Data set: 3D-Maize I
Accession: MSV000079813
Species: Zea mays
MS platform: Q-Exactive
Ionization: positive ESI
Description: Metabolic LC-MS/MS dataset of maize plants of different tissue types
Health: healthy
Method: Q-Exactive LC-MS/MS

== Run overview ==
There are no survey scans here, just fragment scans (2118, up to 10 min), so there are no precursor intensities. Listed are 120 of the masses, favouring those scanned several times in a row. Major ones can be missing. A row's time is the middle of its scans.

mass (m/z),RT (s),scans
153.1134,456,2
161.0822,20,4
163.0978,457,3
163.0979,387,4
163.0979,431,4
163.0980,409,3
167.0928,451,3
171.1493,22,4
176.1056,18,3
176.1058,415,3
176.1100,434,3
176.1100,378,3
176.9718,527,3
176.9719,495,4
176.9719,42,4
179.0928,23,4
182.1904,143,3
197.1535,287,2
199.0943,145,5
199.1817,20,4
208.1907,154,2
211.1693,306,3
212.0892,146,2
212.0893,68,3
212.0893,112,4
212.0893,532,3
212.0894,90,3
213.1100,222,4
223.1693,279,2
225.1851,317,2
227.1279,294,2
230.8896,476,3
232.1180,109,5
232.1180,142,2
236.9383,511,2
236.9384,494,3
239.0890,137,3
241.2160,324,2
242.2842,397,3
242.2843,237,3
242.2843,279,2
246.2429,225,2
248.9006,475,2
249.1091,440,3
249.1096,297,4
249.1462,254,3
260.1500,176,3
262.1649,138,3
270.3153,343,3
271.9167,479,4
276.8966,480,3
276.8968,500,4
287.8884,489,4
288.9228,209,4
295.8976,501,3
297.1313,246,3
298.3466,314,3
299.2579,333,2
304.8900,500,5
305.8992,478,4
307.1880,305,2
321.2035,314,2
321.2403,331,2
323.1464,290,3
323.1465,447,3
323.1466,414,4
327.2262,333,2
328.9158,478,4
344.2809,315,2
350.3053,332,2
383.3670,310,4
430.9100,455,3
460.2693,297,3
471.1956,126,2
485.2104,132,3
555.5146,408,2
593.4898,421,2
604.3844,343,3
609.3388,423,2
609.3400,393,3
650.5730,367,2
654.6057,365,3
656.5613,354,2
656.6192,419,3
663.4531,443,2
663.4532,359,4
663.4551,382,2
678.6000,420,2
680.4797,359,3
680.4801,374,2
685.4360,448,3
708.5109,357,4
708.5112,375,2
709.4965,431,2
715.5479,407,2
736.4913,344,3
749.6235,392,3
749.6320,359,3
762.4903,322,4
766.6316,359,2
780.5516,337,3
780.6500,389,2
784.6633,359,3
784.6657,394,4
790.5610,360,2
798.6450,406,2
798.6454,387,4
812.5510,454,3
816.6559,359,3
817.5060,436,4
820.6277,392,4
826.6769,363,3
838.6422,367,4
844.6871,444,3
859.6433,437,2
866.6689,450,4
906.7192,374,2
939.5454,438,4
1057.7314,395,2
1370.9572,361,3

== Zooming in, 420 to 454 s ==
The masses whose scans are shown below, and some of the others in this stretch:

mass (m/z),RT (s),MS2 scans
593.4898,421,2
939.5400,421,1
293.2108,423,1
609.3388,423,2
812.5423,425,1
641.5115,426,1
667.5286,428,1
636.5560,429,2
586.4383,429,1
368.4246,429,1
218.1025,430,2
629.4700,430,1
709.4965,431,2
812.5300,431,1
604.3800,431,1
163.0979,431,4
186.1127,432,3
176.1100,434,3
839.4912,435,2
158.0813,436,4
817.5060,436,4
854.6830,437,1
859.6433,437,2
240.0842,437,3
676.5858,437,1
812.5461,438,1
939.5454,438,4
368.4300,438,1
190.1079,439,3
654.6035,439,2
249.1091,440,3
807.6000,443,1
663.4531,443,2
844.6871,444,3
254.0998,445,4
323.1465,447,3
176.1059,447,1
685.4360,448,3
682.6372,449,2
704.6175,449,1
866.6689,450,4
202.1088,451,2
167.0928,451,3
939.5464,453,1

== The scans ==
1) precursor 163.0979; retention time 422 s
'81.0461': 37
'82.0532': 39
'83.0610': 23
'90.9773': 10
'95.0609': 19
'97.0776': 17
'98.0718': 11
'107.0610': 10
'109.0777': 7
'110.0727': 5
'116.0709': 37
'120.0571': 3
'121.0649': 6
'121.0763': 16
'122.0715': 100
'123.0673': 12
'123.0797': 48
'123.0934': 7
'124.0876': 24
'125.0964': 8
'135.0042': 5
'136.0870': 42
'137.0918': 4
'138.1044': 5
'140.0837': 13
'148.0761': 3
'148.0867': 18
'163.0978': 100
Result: The ion is C8H11N4+.
Peak assignments: m/z 163.0978 C8H11N4+ (precursor) | m/z 136.0870 C7H10N3+ (HCN lost) | m/z 124.0876 C6H10N3+ (C2HN lost) | m/z 123.0797 C6H9N3+• | m/z 123.0673 C5H7N4+ (C3H4 lost) | m/z 122.0715 C6H8N3+ (C2H3N lost) | m/z 121.0763 C7H9N2+ (CH2N2 lost) | m/z 110.0727 C5H8N3+ (C3H3N lost) | m/z 107.0610 C6H7N2+ (C2H4N2 lost) | m/z 98.0718 C4H8N3+ (C4H3N lost) | m/z 95.0609 C5H7N2+ (C3H4N2 lost) | m/z 83.0610 C4H7N2+ (C4H4N2 lost)

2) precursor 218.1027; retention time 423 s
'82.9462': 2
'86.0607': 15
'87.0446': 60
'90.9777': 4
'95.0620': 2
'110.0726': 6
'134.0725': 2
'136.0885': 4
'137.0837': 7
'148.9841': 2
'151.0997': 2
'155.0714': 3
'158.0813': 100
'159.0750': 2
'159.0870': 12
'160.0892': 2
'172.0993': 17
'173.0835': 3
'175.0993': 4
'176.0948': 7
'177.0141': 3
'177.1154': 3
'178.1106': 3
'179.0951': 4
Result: C9H16NO5+; most likely C9H15NO5 as [M+H]+. No structure assigned.
Peak assignments: m/z 158.0813 C7H12NO3+ (C2H4O2 lost) | m/z 87.0446 C4H7O2+ (C5H9NO3 lost) | m/z 86.0607 C4H8NO+ (C5H8O4 lost)

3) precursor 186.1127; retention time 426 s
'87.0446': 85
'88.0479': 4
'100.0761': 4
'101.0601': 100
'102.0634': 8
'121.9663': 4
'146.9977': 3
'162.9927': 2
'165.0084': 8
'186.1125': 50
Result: The ion is C9H16NO3+.
Peak assignments: m/z 186.1125 C9H16NO3+ (precursor) | m/z 101.0601 C5H9O2+ (C4H7NO lost) | m/z 100.0761 C5H10NO+ (C4H6O2 lost) | m/z 87.0446 C4H7O2+ (C5H9NO lost)

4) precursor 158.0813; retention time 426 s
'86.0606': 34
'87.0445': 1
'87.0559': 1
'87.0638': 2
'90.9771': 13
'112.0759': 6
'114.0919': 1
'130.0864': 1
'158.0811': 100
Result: The ion is C7H12NO3+.
Peak assignments: m/z 158.0811 C7H12NO3+ (precursor) | m/z 112.0759 C6H10NO+ (CH2O2 lost) | m/z 86.0606 C4H8NO+ (C3H4O2 lost)

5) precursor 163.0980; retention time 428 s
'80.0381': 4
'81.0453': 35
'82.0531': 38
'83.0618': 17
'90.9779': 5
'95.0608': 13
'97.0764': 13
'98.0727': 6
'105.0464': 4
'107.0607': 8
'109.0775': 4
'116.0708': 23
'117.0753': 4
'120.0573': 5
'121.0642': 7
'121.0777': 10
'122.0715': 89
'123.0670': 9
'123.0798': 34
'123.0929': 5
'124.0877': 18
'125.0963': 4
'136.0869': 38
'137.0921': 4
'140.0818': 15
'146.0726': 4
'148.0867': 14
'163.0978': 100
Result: The ion is C8H11N4+.
Peak assignments: m/z 163.0978 C8H11N4+ (precursor) | m/z 146.0726 C8H8N3+ (NH3 lost) | m/z 136.0869 C7H10N3+ (HCN lost) | m/z 124.0877 C6H10N3+ (C2HN lost) | m/z 123.0929 C7H11N2+ (CN2 lost) | m/z 123.0798 C6H9N3+• | m/z 123.0670 C5H7N4+ (C3H4 lost) | m/z 122.0715 C6H8N3+ (C2H3N lost) | m/z 109.0775 C6H9N2+ (C2H2N2 lost) | m/z 107.0607 C6H7N2+ (C2H4N2 lost) | m/z 97.0764 C5H9N2+ (C3H2N2 lost) | m/z 95.0608 C5H7N2+ (C3H4N2 lost) | m/z 83.0618 C4H7N2+ (C4H4N2 lost) | m/z 81.0453 C4H5N2+ (C4H6N2 lost)

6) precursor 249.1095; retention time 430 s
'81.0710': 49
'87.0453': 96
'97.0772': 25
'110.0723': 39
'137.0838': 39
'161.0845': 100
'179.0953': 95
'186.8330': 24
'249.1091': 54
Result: Small ions: 97.0772 C5H9N2+, 81.0710 C6H9+. Formula: undetermined. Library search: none.

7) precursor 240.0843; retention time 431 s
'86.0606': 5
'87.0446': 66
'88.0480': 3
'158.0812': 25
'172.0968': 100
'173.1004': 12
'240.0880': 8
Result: C9H15NNaO5+; most likely C9H15NO5 as [M+Na]+. No structure assigned. Likely class: Carboxylic acids and derivatives. This ion alone may not settle the call.
Peak assignments: m/z 240.0880 C9H15NNaO5+ (precursor) | m/z 172.0968 C8H14NO3+ (CHNaO2 lost) | m/z 158.0812 C7H12NO3+ (C2H3NaO2 lost) | m/z 87.0446 C4H7O2+ (C5H8NNaO3 lost) | m/z 86.0606 C4H8NO+ (C5H7NaO4 lost)

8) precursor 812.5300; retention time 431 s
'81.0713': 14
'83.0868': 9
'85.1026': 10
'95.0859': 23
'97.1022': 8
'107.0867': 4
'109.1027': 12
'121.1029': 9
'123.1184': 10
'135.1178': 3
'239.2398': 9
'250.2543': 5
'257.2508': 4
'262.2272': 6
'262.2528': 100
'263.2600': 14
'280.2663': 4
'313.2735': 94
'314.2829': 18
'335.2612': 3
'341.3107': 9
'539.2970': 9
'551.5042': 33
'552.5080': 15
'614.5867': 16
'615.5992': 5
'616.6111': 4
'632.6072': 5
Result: Small ions: 97.1022 C7H13+, 95.0859 C7H11+. Formula: undetermined. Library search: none.

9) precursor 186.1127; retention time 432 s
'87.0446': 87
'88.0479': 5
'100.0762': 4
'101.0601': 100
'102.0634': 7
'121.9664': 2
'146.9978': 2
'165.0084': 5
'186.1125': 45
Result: The ion is C9H16NO3+.
Peak assignments: m/z 186.1125 C9H16NO3+ (precursor) | m/z 101.0601 C5H9O2+ (C4H7NO lost) | m/z 100.0762 C5H10NO+ (C4H6O2 lost) | m/z 87.0446 C4H7O2+ (C5H9NO lost)

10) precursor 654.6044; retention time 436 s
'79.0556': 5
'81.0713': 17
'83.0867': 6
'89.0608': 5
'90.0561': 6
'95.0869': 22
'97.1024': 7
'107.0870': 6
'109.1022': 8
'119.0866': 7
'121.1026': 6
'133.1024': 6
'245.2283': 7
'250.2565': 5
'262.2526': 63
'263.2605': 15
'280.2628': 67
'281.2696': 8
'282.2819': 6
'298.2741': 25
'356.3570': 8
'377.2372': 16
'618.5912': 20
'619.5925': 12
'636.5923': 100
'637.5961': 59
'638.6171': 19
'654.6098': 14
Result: Small ions: 133.1024 C10H13+, 121.1026 C9H13+, 119.0866 C9H11+, 109.1022 C8H13+, 97.1024 C7H13+, 90.0561 C3H8NO2+, 83.0867 C6H11+. Formula: undetermined. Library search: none.

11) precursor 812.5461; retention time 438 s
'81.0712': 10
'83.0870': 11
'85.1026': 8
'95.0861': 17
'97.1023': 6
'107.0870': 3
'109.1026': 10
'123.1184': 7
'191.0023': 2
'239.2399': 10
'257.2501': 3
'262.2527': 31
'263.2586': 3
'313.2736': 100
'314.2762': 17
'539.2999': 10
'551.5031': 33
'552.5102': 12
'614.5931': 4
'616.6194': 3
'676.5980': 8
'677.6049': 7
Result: Small ions: 97.1023 C7H13+, 95.0861 C7H11+. Formula: undetermined. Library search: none.

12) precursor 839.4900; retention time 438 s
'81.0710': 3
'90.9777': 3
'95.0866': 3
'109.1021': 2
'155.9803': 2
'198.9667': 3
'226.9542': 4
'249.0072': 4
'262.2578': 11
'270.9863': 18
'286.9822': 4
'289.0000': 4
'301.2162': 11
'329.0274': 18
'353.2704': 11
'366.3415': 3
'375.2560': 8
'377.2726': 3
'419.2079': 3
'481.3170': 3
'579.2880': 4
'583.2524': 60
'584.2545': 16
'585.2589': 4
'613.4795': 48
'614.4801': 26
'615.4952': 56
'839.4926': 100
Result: Small ions: 95.0866 C7H11+, 81.0710 C6H9+. Formula: undetermined. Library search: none.

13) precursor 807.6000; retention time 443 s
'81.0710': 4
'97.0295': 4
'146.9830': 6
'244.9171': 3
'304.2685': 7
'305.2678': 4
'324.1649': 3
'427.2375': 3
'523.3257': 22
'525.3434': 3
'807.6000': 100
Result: Small ions: 97.0295 C5H5O2+, 81.0710 C6H9+. Formula: undetermined. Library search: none.

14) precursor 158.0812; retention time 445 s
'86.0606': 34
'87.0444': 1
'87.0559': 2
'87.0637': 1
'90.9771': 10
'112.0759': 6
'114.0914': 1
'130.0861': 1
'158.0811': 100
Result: The ion is C7H12NO3+.
Peak assignments: m/z 158.0811 C7H12NO3+ (precursor) | m/z 112.0759 C6H10NO+ (CH2O2 lost) | m/z 86.0606 C4H8NO+ (C3H4O2 lost)

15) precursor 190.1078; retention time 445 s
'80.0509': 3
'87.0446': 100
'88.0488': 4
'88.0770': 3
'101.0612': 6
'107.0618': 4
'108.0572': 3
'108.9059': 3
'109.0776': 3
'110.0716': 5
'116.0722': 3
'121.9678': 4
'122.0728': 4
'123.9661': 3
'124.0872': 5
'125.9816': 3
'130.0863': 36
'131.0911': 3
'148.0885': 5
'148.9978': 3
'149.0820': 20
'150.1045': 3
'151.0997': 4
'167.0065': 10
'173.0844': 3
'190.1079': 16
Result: The ion is C8H16NO4+.
Peak assignments: m/z 190.1079 C8H16NO4+ (precursor) | m/z 149.0820 C6H13O4+ (C2H3N lost) | m/z 130.0863 C6H12NO2+ (C2H4O2 lost) | m/z 87.0446 C4H7O2+ (C4H9NO2 lost)

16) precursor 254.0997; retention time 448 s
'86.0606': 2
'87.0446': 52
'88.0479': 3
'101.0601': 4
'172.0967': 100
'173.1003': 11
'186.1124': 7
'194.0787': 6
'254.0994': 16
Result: C10H17NNaO5+; most likely C10H17NO5 as [M+Na]+. No structure assigned. Likely class: Carboxylic acids and derivatives. This ion alone may not settle the call.
Peak assignments: m/z 254.0994 C10H17NNaO5+ (precursor) | m/z 194.0787 C8H13NNaO3+ (C2H4O2 lost) | m/z 186.1124 C9H16NO3+ (CHNaO2 lost) | m/z 172.0967 C8H14NO3+ (C2H3NaO2 lost) | m/z 101.0601 C5H9O2+ (C5H8NNaO3 lost) | m/z 87.0446 C4H7O2+ (C6H10NNaO3 lost)

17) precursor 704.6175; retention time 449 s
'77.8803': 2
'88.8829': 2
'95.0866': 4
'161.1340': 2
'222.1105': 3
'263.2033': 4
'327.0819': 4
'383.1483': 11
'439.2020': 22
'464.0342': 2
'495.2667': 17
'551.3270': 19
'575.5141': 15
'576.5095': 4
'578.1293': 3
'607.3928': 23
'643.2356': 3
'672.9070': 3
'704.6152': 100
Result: Small ions: 161.1340 C12H17+, 95.0866 C7H11+. Formula: undetermined. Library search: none.

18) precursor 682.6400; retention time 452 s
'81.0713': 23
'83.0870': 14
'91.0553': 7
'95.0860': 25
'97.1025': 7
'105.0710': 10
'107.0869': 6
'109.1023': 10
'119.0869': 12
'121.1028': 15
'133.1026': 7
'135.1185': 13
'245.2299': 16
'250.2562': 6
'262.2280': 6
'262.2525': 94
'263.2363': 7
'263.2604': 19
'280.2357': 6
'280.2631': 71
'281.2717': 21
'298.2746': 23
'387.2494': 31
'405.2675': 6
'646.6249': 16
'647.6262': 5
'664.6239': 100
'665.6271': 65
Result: Small ions: 133.1026 C10H13+, 109.1023 C8H13+, 105.0710 C8H9+, 95.0860 C7H11+, 91.0553 C7H7+. Formula: undetermined. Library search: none.

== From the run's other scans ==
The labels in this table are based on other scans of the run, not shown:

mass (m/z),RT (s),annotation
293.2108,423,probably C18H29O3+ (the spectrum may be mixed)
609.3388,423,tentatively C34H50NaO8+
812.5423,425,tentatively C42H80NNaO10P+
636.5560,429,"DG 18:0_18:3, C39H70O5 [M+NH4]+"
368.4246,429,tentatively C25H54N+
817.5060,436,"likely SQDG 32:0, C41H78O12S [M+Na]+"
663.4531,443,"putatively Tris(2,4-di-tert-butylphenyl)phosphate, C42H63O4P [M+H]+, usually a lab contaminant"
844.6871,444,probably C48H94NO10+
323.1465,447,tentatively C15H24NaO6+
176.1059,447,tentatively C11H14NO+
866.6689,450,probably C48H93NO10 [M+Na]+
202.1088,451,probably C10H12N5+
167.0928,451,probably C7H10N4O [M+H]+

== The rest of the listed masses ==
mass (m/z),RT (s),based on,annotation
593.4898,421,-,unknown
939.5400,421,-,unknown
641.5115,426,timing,probably [M+Na]+ of the molecule that gives 636.5560 (DG 18:0_18:3)
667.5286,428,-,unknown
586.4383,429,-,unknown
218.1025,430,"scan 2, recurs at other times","probably C9H15NO5 [M+H]+ (perhaps background, or a peak's tail)"
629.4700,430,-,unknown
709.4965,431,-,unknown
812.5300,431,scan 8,unknown
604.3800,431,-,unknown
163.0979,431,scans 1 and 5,C8H11N4+
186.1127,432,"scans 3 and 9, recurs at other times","C9H16NO3+ (perhaps background, or a peak's tail)"
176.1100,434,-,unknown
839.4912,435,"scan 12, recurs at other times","unknown (perhaps background, or a peak's tail)"
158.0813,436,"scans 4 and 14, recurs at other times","C7H12NO3+ (perhaps background, or a peak's tail)"
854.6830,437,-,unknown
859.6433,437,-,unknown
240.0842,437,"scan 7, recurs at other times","probably C9H15NO5 [M+Na]+ (perhaps background, or a peak's tail)"
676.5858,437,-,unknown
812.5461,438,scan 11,unknown
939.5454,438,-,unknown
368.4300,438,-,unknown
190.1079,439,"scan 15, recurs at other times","C8H16NO4+ (perhaps background, or a peak's tail)"
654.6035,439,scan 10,unknown
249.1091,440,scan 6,unknown
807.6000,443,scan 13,unknown
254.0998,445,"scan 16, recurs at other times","probably C10H17NO5 [M+Na]+ (perhaps background, or a peak's tail)"
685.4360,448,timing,"probably [M+Na]+ of the molecule that gives 663.4531 (putatively Tris(2,4-di-tert-butylphenyl)phosphate), usually a lab contaminant"
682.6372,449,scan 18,unknown
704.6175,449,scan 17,unknown
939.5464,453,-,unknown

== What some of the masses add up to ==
- At 429 s, 2 masses probably come from one molecule, DG 18:0_18:3 (C39H70O5): 636.5560 [M+NH4]+ and 641.5115 [M+Na]+.
- At 443 s, 2 masses probably come from one molecule, putatively Tris(2,4-di-tert-butylphenyl)phosphate (C42H63O4P), usually a lab contaminant: 663.4531 [M+H]+ and 685.4360 [M+Na]+.